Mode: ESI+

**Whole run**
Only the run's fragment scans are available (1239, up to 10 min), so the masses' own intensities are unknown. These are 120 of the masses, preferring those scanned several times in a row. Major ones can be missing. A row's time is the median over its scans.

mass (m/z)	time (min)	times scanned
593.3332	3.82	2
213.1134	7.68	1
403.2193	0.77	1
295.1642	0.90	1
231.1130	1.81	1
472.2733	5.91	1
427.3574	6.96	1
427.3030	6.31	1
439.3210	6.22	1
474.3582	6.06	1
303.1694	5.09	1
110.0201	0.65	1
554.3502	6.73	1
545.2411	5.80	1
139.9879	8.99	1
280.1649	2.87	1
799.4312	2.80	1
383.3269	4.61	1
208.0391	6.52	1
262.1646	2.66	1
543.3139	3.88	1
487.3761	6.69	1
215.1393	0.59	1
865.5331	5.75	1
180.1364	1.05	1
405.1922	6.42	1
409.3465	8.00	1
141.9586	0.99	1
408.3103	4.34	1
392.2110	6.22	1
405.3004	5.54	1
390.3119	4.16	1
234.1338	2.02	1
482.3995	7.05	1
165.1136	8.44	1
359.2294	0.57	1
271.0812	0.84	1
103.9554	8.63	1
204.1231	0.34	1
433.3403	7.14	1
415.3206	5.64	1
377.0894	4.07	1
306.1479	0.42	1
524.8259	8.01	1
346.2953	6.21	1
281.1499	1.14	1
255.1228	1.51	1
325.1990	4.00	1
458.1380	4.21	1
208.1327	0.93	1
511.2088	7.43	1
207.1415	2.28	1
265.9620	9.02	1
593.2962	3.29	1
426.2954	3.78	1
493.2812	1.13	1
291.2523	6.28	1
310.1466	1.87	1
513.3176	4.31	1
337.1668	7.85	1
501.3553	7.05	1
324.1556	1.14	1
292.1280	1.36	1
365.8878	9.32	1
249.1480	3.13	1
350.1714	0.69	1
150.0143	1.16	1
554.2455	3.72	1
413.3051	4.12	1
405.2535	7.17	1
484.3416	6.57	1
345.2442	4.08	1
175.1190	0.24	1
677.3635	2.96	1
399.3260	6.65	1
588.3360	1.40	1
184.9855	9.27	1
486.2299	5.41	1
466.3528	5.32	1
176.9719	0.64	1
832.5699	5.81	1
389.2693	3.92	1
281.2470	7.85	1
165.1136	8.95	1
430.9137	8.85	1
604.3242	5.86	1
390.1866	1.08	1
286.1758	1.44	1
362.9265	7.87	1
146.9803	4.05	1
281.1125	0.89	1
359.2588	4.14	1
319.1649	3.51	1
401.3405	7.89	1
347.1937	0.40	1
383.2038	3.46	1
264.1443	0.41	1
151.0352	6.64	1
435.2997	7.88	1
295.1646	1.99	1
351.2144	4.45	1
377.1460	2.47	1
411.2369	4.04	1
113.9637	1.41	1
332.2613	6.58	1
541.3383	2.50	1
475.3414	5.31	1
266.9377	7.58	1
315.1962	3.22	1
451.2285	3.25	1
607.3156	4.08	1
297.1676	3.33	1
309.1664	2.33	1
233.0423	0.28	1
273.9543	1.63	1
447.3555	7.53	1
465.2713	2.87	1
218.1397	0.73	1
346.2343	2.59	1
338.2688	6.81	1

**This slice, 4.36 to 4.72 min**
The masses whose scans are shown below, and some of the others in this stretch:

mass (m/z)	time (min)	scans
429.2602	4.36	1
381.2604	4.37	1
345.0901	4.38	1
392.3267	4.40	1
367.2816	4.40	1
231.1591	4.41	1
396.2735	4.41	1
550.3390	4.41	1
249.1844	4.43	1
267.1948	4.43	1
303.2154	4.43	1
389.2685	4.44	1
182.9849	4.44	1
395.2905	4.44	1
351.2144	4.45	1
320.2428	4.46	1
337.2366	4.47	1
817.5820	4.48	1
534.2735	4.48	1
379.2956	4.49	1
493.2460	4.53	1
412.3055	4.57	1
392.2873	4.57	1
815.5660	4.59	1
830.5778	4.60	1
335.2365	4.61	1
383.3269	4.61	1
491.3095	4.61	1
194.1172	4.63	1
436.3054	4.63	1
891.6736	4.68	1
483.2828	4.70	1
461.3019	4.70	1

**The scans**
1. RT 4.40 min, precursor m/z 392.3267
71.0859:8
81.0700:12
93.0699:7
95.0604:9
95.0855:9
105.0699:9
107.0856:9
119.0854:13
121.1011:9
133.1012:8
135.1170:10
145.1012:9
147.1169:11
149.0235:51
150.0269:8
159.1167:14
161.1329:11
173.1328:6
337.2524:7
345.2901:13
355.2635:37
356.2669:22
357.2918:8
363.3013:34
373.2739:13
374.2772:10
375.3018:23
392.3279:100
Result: Tentative composition C23H42N3O2+.
Peak formulas, by exact mass:
m/z 71.0859 C5H11+
m/z 81.0700 C6H9+
m/z 93.0699 C7H9+
m/z 95.0604 C5H7N2+
m/z 95.0855 C7H11+
m/z 105.0699 C8H9+
m/z 107.0856 C8H11+
m/z 119.0854 C9H11+
m/z 121.1011 C9H13+
m/z 133.1012 C10H13+
m/z 135.1170 C10H15+
m/z 145.1012 C11H13+
m/z 147.1169 C11H15+
m/z 159.1167 C12H15+
m/z 161.1329 C12H17+
m/z 173.1328 C13H17+
m/z 345.2901 C22H37N2O+ loss of CH5NO
m/z 357.2918 C23H37N2O+ loss of H2O + NH3
m/z 363.3013 C22H39N2O2+ loss of CH3N
m/z 375.3018 C23H39N2O2+ loss of NH3
m/z 392.3279 C23H42N3O2+ precursor

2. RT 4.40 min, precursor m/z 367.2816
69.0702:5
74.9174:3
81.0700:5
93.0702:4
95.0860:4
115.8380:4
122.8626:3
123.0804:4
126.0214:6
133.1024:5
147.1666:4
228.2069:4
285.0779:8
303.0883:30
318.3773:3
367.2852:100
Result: Low-mass fragments fit 95.0860 C7H11+, 93.0702 C7H9+, 81.0700 C6H9+, 69.0702 C5H9+.

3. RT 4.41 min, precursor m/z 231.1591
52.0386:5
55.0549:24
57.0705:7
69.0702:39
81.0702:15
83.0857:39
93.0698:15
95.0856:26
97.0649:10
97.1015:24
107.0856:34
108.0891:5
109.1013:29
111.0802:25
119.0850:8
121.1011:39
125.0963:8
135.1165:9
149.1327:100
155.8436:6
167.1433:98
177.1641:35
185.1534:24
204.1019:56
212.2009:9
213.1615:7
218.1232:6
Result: Likely formula C12H22O4 ([M+H]+, ion C12H23O4+).
Peak formulas, by exact mass:
m/z 55.0549 C4H7+ loss of C8H16O4
m/z 57.0705 C4H9+ loss of C8H14O4
m/z 69.0702 C5H9+ loss of C7H14O4
m/z 81.0702 C6H9+ loss of C6H14O4
m/z 83.0857 C6H11+ loss of C6H12O4
m/z 93.0698 C7H9+
m/z 95.0856 C7H11+ loss of C5H12O4
m/z 97.0649 C6H9O+ loss of C6H14O3
m/z 97.1015 C7H13+ loss of C5H10O4
m/z 107.0856 C8H11+
m/z 109.1013 C8H13+ loss of C4H10O4
m/z 111.0802 C7H11O+ loss of C5H12O3
m/z 119.0850 C9H11+
m/z 121.1011 C9H13+
m/z 125.0963 C8H13O+ loss of C4H10O3
m/z 135.1165 C10H15+
m/z 149.1327 C11H17+
m/z 167.1433 C11H19O+ loss of CH2O2 + H2O
m/z 185.1534 C11H21O2+ loss of CH2O2
Candidates for C12H22O4 [M+H]+, with the chance of each:
Dodecanedioic acid, O=C(O)CCCCCCCCCCC(=O)O 0.39
something else 0.61

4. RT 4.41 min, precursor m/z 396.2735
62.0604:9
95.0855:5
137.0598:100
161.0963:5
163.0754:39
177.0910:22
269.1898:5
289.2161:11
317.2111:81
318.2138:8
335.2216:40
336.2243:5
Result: Ion formula C22H38NO5+; adduct and structure open.
Peak formulas, by exact mass:
m/z 62.0604 C2H8NO+
m/z 95.0855 C7H11+
m/z 137.0598 C8H9O2+
m/z 161.0963 C11H13O+
m/z 163.0754 C10H11O2+
m/z 177.0910 C11H13O2+
m/z 269.1898 C19H25O+
m/z 289.2161 C19H29O2+ loss of C3H9NO3
m/z 317.2111 C20H29O3+
m/z 335.2216 C20H31O4+ loss of C2H7NO

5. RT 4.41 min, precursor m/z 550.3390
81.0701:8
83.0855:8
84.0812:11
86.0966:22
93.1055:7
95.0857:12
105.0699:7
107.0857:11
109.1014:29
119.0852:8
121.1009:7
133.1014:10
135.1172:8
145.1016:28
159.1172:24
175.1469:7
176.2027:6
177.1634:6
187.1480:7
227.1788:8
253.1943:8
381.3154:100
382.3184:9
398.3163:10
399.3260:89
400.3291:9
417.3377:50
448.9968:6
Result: Ion formula C27H52NO8S+; adduct and structure open.

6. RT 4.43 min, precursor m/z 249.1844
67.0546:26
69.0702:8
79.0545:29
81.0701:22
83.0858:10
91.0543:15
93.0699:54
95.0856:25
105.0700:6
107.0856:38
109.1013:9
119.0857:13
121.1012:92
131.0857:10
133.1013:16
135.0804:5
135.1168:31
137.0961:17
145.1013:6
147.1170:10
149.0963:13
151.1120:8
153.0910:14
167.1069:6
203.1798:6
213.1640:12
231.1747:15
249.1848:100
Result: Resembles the [M+H-H2O]+ spectrum of FA 18:3;O (m/z 277.2162); the precursor differs by -C2H4. That gives C16H25O2+. The formula is firmer than the structure.
Peak formulas, by exact mass:
m/z 67.0546 C5H7+ loss of C11H18O2
m/z 69.0702 C5H9+ loss of C11H16O2
m/z 79.0545 C6H7+ loss of C10H18O2
m/z 81.0701 C6H9+ loss of C10H16O2
m/z 83.0858 C6H11+ loss of C10H14O2
m/z 91.0543 C7H7+ loss of C9H18O2
m/z 93.0699 C7H9+ loss of C9H16O2
m/z 95.0856 C7H11+ loss of C9H14O2
m/z 105.0700 C8H9+ loss of C8H16O2
m/z 107.0856 C8H11+ loss of C8H14O2
m/z 109.1013 C8H13+ loss of C8H12O2
m/z 119.0857 C9H11+ loss of C7H14O2
m/z 121.1012 C9H13+ loss of C7H12O2
m/z 131.0857 C10H11+ loss of C6H14O2
m/z 133.1013 C10H13+ loss of C6H12O2
m/z 135.1168 C10H15+ loss of C6H10O2
m/z 137.0961 C9H13O+ loss of C7H12O
m/z 145.1013 C11H13+ loss of C5H12O2
m/z 147.1170 C11H15+ loss of C5H10O2
m/z 149.0963 C10H13O+ loss of C6H12O
m/z 213.1640 C16H21+ loss of 2 H2O
m/z 231.1747 C16H23O+ loss of H2O
m/z 249.1848 C16H25O2+ precursor

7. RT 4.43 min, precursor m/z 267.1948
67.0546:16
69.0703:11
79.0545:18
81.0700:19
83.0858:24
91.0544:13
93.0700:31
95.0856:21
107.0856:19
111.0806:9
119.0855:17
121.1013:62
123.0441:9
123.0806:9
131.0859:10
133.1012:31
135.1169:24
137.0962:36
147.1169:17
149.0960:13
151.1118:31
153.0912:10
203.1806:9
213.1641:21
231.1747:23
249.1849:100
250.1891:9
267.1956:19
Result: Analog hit: FA 18:2;O3 | [M+H-2H2O]+ | delta -26.0157 | -C2H2. Ion formula C16H27O3+. The formula is firmer than the structure.
Peak formulas, by exact mass:
m/z 67.0546 C5H7+
m/z 69.0703 C5H9+ loss of C11H18O3
m/z 79.0545 C6H7+ loss of C10H20O3
m/z 81.0700 C6H9+ loss of C10H18O3
m/z 83.0858 C6H11+ loss of C10H16O3
m/z 91.0544 C7H7+ loss of C9H20O3
m/z 93.0700 C7H9+ loss of C9H18O3
m/z 95.0856 C7H11+ loss of C9H16O3
m/z 107.0856 C8H11+ loss of C8H16O3
m/z 111.0806 C7H11O+ loss of C9H16O2
m/z 119.0855 C9H11+ loss of C7H16O3
m/z 121.1013 C9H13+ loss of C7H14O3
m/z 123.0806 C8H11O+ loss of C8H16O2
m/z 131.0859 C10H11+
m/z 133.1012 C10H13+ loss of C6H14O3
m/z 135.1169 C10H15+ loss of C6H12O3
m/z 137.0962 C9H13O+ loss of C7H14O2
m/z 147.1169 C11H15+ loss of C5H12O3
m/z 149.0960 C10H13O+ loss of C6H14O2
m/z 151.1118 C10H15O+ loss of C6H12O2
m/z 213.1641 C16H21+ loss of 3 H2O
m/z 231.1747 C16H23O+ loss of 2 H2O
m/z 249.1849 C16H25O2+ loss of H2O
m/z 267.1956 C16H27O3+ precursor

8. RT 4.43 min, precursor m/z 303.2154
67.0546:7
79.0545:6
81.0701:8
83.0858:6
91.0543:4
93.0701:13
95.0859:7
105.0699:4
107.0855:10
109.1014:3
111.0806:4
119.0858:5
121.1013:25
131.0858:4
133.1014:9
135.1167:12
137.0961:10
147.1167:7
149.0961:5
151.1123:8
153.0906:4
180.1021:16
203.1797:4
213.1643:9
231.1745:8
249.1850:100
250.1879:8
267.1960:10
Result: Likely formula C16H30O5 ([M+H]+, ion C16H31O5+). Likely class: Fatty Acyls.
Peak formulas, by exact mass:
m/z 67.0546 C5H7+
m/z 79.0545 C6H7+
m/z 81.0701 C6H9+
m/z 83.0858 C6H11+
m/z 93.0701 C7H9+
m/z 95.0859 C7H11+
m/z 107.0855 C8H11+
m/z 111.0806 C7H11O+ loss of C9H20O4
m/z 119.0858 C9H11+
m/z 121.1013 C9H13+
m/z 131.0858 C10H11+
m/z 133.1014 C10H13+
m/z 135.1167 C10H15+
m/z 137.0961 C9H13O+
m/z 147.1167 C11H15+
m/z 149.0961 C10H13O+
m/z 151.1123 C10H15O+
m/z 153.0906 C9H13O2+
m/z 203.1797 C15H23+
m/z 213.1643 C16H21+
m/z 231.1745 C16H23O+
m/z 249.1850 C16H25O2+ loss of 3 H2O
m/z 267.1960 C16H27O3+ loss of 2 H2O

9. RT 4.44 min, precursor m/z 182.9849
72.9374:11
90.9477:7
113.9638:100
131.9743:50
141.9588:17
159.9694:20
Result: Likely inorganic or metal-containing ion.

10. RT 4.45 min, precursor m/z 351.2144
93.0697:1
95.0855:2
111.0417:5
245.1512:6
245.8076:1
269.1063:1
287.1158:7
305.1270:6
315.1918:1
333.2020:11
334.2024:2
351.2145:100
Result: Likely formula C18H32O5 ([M+Na]+, ion C18H32NaO5+).

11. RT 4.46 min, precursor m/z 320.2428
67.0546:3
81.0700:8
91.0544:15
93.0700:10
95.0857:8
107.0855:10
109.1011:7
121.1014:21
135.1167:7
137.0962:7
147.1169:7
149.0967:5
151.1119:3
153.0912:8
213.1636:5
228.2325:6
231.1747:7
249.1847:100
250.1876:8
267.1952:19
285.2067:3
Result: Elutes with scan 8, and the two masses fit one molecule, C16H30O5, as [M+H]+ there and [M+NH4]+ here. That would make the ion C16H34NO5+.
Peak formulas, by exact mass:
m/z 81.0700 C6H9+
m/z 91.0544 C7H7+
m/z 93.0700 C7H9+
m/z 95.0857 C7H11+
m/z 107.0855 C8H11+
m/z 109.1011 C8H13+
m/z 121.1014 C9H13+
m/z 135.1167 C10H15+
m/z 137.0962 C9H13O+
m/z 147.1169 C11H15+
m/z 149.0967 C10H13O+
m/z 153.0912 C9H13O2+
m/z 231.1747 C16H23O+
m/z 249.1847 C16H25O2+
m/z 267.1952 C16H27O3+ loss of 2 H2O + NH3
m/z 285.2067 C16H29O4+ loss of H2O + NH3

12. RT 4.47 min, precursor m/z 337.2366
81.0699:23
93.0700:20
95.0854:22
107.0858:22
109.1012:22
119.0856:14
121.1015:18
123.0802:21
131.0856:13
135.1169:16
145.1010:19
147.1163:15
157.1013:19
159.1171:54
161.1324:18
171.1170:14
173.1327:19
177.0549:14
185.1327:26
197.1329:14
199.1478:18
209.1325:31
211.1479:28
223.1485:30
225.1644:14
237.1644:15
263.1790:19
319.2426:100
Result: Ion formula C20H33O4+; adduct and structure open.
Peak formulas, by exact mass:
m/z 81.0699 C6H9+
m/z 93.0700 C7H9+
m/z 95.0854 C7H11+
m/z 107.0858 C8H11+
m/z 109.1012 C8H13+
m/z 119.0856 C9H11+
m/z 121.1015 C9H13+
m/z 123.0802 C8H11O+
m/z 131.0856 C10H11+
m/z 135.1169 C10H15+
m/z 145.1010 C11H13+ loss of C9H20O4
m/z 147.1163 C11H15+ loss of C9H18O4
m/z 157.1013 C12H13+
m/z 159.1171 C12H15+ loss of C8H18O4
m/z 161.1324 C12H17+ loss of C8H16O4
m/z 171.1170 C13H15+
m/z 173.1327 C13H17+ loss of C7H16O4
m/z 177.0549 C10H9O3+
m/z 185.1327 C14H17+
m/z 223.1485 C17H19+
m/z 225.1644 C17H21+
m/z 237.1644 C18H21+
Candidates for C20H32O4 [M+H]+, with the chance of each:
CC12CCC(O)CC1=CC(O)C1C2C(O)CC2(C)C1CCC2(C)O 0.07
C=C1C2CC(O)C3C4(C)CCC(O)C(C)(C)C4CC(O)C3(C2)C1O 0.04
COC1CC2C3C(O)CC4CC(O)CCC4(C)C3CCC2(C)C1=O 0.03
something else 0.86

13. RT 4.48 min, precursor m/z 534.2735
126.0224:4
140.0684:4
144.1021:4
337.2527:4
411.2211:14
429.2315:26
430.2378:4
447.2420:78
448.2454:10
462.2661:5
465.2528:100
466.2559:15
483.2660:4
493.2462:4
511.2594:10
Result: Candidate ion formulas, none certain: C25H44NO9S+, score 0.30.

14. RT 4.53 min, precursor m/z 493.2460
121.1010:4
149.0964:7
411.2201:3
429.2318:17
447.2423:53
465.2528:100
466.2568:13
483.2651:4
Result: Precursor loses CO to 465.2528, CH2O2 to 447.2423, CH2O2 + H2O to 429.2318. Low-mass fragments fit 149.0964 C10H13O+.

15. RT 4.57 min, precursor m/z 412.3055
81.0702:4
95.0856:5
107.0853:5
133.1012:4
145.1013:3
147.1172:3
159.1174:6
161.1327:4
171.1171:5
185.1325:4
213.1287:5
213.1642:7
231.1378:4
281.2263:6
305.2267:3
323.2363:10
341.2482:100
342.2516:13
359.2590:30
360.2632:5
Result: Tentatively Norcholic acid, CC(CC(=O)O)C1CCC2C3C(O)CC4CC(O)CCC4(C)C3CC(O)C12C (C23H38O5, [M+NH4]+). Likely class: Steroids and steroid derivatives.
Peak formulas, by exact mass:
m/z 81.0702 C6H9+
m/z 95.0856 C7H11+
m/z 107.0853 C8H11+
m/z 159.1174 C12H15+
m/z 171.1171 C13H15+
m/z 185.1325 C14H17+
m/z 213.1642 C16H21+
m/z 281.2263 C21H29+
m/z 323.2363 C23H31O+
m/z 341.2482 C23H33O2+
m/z 359.2590 C23H35O3+ loss of 2 H2O + NH3
Candidates for C23H38O5 [M+NH4]+, with the chance of each:
Norcholic acid, CC(CC(=O)O)C1CCC2C3C(O)CC4CC(O)CCC4(C)C3CC(O)C12C 0.53
CC(CCC(=O)O)C1CCC2C1C(O)CC1C2C(O)CC2CC(O)CCC21C 0.08
CC(CCC(=O)O)C1CCC2C3C(O)CC4CC(O)CCC4C3CC(O)C12C 0.05
Noravicholic acid, CC(CC(=O)O)C1C(O)CC2C3C(O)CC4CC(O)CCC4(C)C3CCC21C 0.04
CC(CCC(=O)O)C1C(O)CC2C1CCC1C2C(O)CC2CC(O)CCC21C 0.04
something else 0.26

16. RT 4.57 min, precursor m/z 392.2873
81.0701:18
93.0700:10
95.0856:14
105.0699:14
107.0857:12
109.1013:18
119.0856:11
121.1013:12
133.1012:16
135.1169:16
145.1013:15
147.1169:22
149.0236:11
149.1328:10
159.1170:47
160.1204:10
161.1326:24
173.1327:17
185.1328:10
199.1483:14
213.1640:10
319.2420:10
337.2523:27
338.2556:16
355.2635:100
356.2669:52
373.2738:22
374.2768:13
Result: Likely cholic acid, CC(CCC(=O)O)C1CCC2C3C(O)CC4CC(O)CCC4(C)C3CC(O)C12C or a close isomer (C24H40O5, [M+H-H2O]+). Likely class: Steroids and steroid derivatives. The selected precursor is its M+1 isotope peak.

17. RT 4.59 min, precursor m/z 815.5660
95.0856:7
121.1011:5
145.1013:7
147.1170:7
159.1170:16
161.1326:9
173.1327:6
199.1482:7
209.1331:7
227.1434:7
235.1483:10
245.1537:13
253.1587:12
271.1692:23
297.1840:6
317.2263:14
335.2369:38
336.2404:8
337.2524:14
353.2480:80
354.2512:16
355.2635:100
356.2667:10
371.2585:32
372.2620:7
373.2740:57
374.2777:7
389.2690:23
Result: Low-mass fragments fit 173.1327 C13H17+, 161.1326 C12H17+, 159.1170 C12H15+, 147.1170 C11H15+, 145.1013 C11H13+, 121.1011 C9H13+, 95.0856 C7H11+.

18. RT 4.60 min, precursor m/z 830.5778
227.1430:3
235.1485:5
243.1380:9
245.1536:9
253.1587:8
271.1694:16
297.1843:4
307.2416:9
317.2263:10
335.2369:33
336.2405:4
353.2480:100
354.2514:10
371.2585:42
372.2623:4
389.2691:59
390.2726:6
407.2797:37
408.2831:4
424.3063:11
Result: Likely 3-Dehydrocholic acid, CC(CCC(=O)O)C1CCC2C3C(O)CC4CC(=O)CCC4(C)C3CC(O)C12C or a close isomer (C24H38O5, [2M+NH4]+). Likely class: Steroids and steroid derivatives. Another ion of the same compound would help confirm this.
Peak formulas, by exact mass:
m/z 235.1485 C18H19+
m/z 243.1380 C16H19O2+
m/z 245.1536 C16H21O2+
m/z 253.1587 C18H21O+
m/z 271.1694 C18H23O2+
m/z 307.2416 C23H31+
m/z 317.2263 C24H29+
m/z 335.2369 C24H31O+
m/z 353.2480 C24H33O2+
m/z 371.2585 C24H35O3+
m/z 389.2691 C24H37O4+
m/z 407.2797 C24H39O5+
m/z 424.3063 C24H42NO5+

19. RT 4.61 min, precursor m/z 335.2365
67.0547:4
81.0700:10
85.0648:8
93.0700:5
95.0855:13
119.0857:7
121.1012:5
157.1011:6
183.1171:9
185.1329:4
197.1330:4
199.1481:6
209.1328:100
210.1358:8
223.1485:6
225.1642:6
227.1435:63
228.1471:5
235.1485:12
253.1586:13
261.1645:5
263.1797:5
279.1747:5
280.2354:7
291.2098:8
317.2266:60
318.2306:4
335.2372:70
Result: Tentative composition C24H31O+.
Peak formulas, by exact mass:
m/z 67.0547 C5H7+
m/z 81.0700 C6H9+
m/z 85.0648 C5H9O+
m/z 93.0700 C7H9+
m/z 95.0855 C7H11+
m/z 119.0857 C9H11+
m/z 121.1012 C9H13+
m/z 157.1011 C12H13+ loss of C12H18O
m/z 183.1171 C14H15+ loss of C10H16O
m/z 185.1329 C14H17+ loss of C10H14O
m/z 197.1330 C15H17+ loss of C9H14O
m/z 199.1481 C15H19+ loss of C9H12O
m/z 209.1328 C16H17+ loss of C8H14O
m/z 223.1485 C17H19+ loss of C7H12O
m/z 225.1642 C17H21+ loss of C7H10O
m/z 227.1435 C16H19O+ loss of C8H12
m/z 235.1485 C18H19+ loss of C6H12O
m/z 253.1586 C18H21O+ loss of C6H10
m/z 261.1645 C20H21+ loss of C4H10O
m/z 263.1797 C20H23+ loss of C4H8O
m/z 279.1747 C20H23O+ loss of C4H8
m/z 291.2098 C22H27+ loss of C2H4O
m/z 317.2266 C24H29+ loss of H2O
m/z 335.2372 C24H31O+ precursor

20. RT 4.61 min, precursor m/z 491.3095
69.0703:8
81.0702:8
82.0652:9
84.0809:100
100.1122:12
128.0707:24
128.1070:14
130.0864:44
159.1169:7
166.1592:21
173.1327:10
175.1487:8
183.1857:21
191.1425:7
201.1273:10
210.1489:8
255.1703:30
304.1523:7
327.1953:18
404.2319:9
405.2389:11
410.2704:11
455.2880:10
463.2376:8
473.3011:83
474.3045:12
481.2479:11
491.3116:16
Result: Tentative composition C27H43N2O6+.
Peak formulas, by exact mass:
m/z 69.0703 C5H9+
m/z 81.0702 C6H9+
m/z 82.0652 C5H8N+
m/z 84.0809 C5H10N+
m/z 100.1122 C6H14N+
m/z 128.0707 C6H10NO2+
m/z 128.1070 C7H14NO+
m/z 130.0864 C6H12NO2+
m/z 159.1169 C12H15+
m/z 166.1592 C11H20N+
m/z 173.1327 C13H17+
m/z 175.1487 C13H19+
m/z 183.1857 C11H23N2+
m/z 191.1425 C13H19O+
m/z 201.1273 C14H17O+
m/z 210.1489 C12H20NO2+
m/z 255.1703 C13H23N2O3+
m/z 327.1953 C21H27O3+ loss of C6H16N2O3
m/z 405.2389 C22H33N2O5+ loss of C5H10O
m/z 410.2704 C26H36NO3+
m/z 473.3011 C27H41N2O5+ loss of H2O
m/z 491.3116 C27H43N2O6+ precursor

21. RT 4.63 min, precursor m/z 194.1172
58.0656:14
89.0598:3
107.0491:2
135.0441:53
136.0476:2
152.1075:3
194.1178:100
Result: Tentatively (4-carboxyphenyl)methyl-trimethylazanium, C[N+](C)(C)Cc1ccc(C(=O)O)cc1 (C11H16NO2, [M]+).
Peak formulas, by exact mass:
m/z 58.0656 C3H8N+ loss of C8H8O2
m/z 107.0491 C7H7O+ loss of C4H9NO
m/z 135.0441 C8H7O2+ loss of C3H9N
m/z 152.1075 C9H14NO+ loss of C2H2O
m/z 194.1178 C11H16NO2+ precursor
Candidates for C11H16NO2 [M]+, with the chance of each:
(4-carboxyphenyl)methyl-trimethylazanium, C[N+](C)(C)Cc1ccc(C(=O)O)cc1 0.57
(3-carboxyphenyl)methyl-trimethylazanium, C[N+](C)(C)Cc1cccc(C(=O)O)c1 0.06
something else 0.37

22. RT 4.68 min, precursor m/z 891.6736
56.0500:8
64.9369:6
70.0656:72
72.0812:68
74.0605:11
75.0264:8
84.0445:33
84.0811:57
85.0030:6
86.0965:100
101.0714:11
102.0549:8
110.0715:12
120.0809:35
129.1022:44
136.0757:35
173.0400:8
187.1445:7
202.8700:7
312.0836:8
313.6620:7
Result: Low-mass fragments fit 136.0757 C8H10NO+, 129.1022 C6H13N2O+, 120.0809 C8H10N+, 102.0549 C4H8NO2+, 101.0714 C4H9N2O+, 86.0965 C5H12N+, 84.0811 C5H10N+, 84.0445 C4H6NO+, 74.0605 C3H8NO+, 72.0812 C4H10N+, 70.0656 C4H8N+, 56.0500 C3H6N+.

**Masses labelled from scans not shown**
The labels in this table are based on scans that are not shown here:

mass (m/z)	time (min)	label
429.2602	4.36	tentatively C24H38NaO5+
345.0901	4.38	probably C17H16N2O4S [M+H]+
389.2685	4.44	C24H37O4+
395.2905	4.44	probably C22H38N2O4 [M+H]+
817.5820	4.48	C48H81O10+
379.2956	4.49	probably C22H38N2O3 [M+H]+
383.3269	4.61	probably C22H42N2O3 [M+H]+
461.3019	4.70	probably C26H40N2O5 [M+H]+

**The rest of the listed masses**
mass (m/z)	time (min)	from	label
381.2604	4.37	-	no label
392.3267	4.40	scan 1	tentatively C23H42N3O2+
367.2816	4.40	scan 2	no label
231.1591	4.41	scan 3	probably C12H22O4 [M+H]+
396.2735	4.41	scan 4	C22H38NO5+
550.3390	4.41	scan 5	probably C27H52NO8S+
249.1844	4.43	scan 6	C16H25O2+
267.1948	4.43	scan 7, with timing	probably [M+H-2H2O]+ of the molecule that gives 303.2154 (C16H30O5)
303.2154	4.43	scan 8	probably C16H30O5 [M+H]+
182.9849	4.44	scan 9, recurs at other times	probably an inorganic or metal-containing ion (perhaps background, or a peak's tail)
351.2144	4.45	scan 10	probably C18H32O5 [M+Na]+
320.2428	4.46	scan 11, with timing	probably [M+NH4]+ of the molecule that gives 303.2154 (C16H30O5)
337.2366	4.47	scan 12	C20H33O4+
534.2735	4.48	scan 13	no label
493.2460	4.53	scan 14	no label
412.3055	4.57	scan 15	tentatively Norcholic acid, C23H38O5 [M+NH4]+
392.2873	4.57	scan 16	perhaps an isotope peak of C24H39O4+
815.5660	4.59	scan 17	no label
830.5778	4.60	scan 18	likely 3-Dehydrocholic acid or an isomer, C24H38O5 [2M+NH4]+
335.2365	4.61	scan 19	tentatively C24H31O+
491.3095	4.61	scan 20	tentatively C27H43N2O6+
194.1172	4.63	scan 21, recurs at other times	tentatively (4-carboxyphenyl)methyl-trimethylazanium, C11H16NO2 [M]+, usually a lab contaminant (perhaps background, or a peak's tail)
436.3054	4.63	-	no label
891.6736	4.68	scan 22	no label
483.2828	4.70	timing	probably [M+Na]+ of the molecule that gives 461.3019 (C26H40N2O5)

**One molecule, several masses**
- At 4.43 min, 3 masses probably come from one molecule, C16H30O5: 303.2154 [M+H]+, 320.2428 [M+NH4]+ and 267.1948 [M+H-2H2O]+.
- At 4.70 min, 2 masses probably come from one molecule, C26H40N2O5: 461.3019 [M+H]+ and 483.2828 [M+Na]+.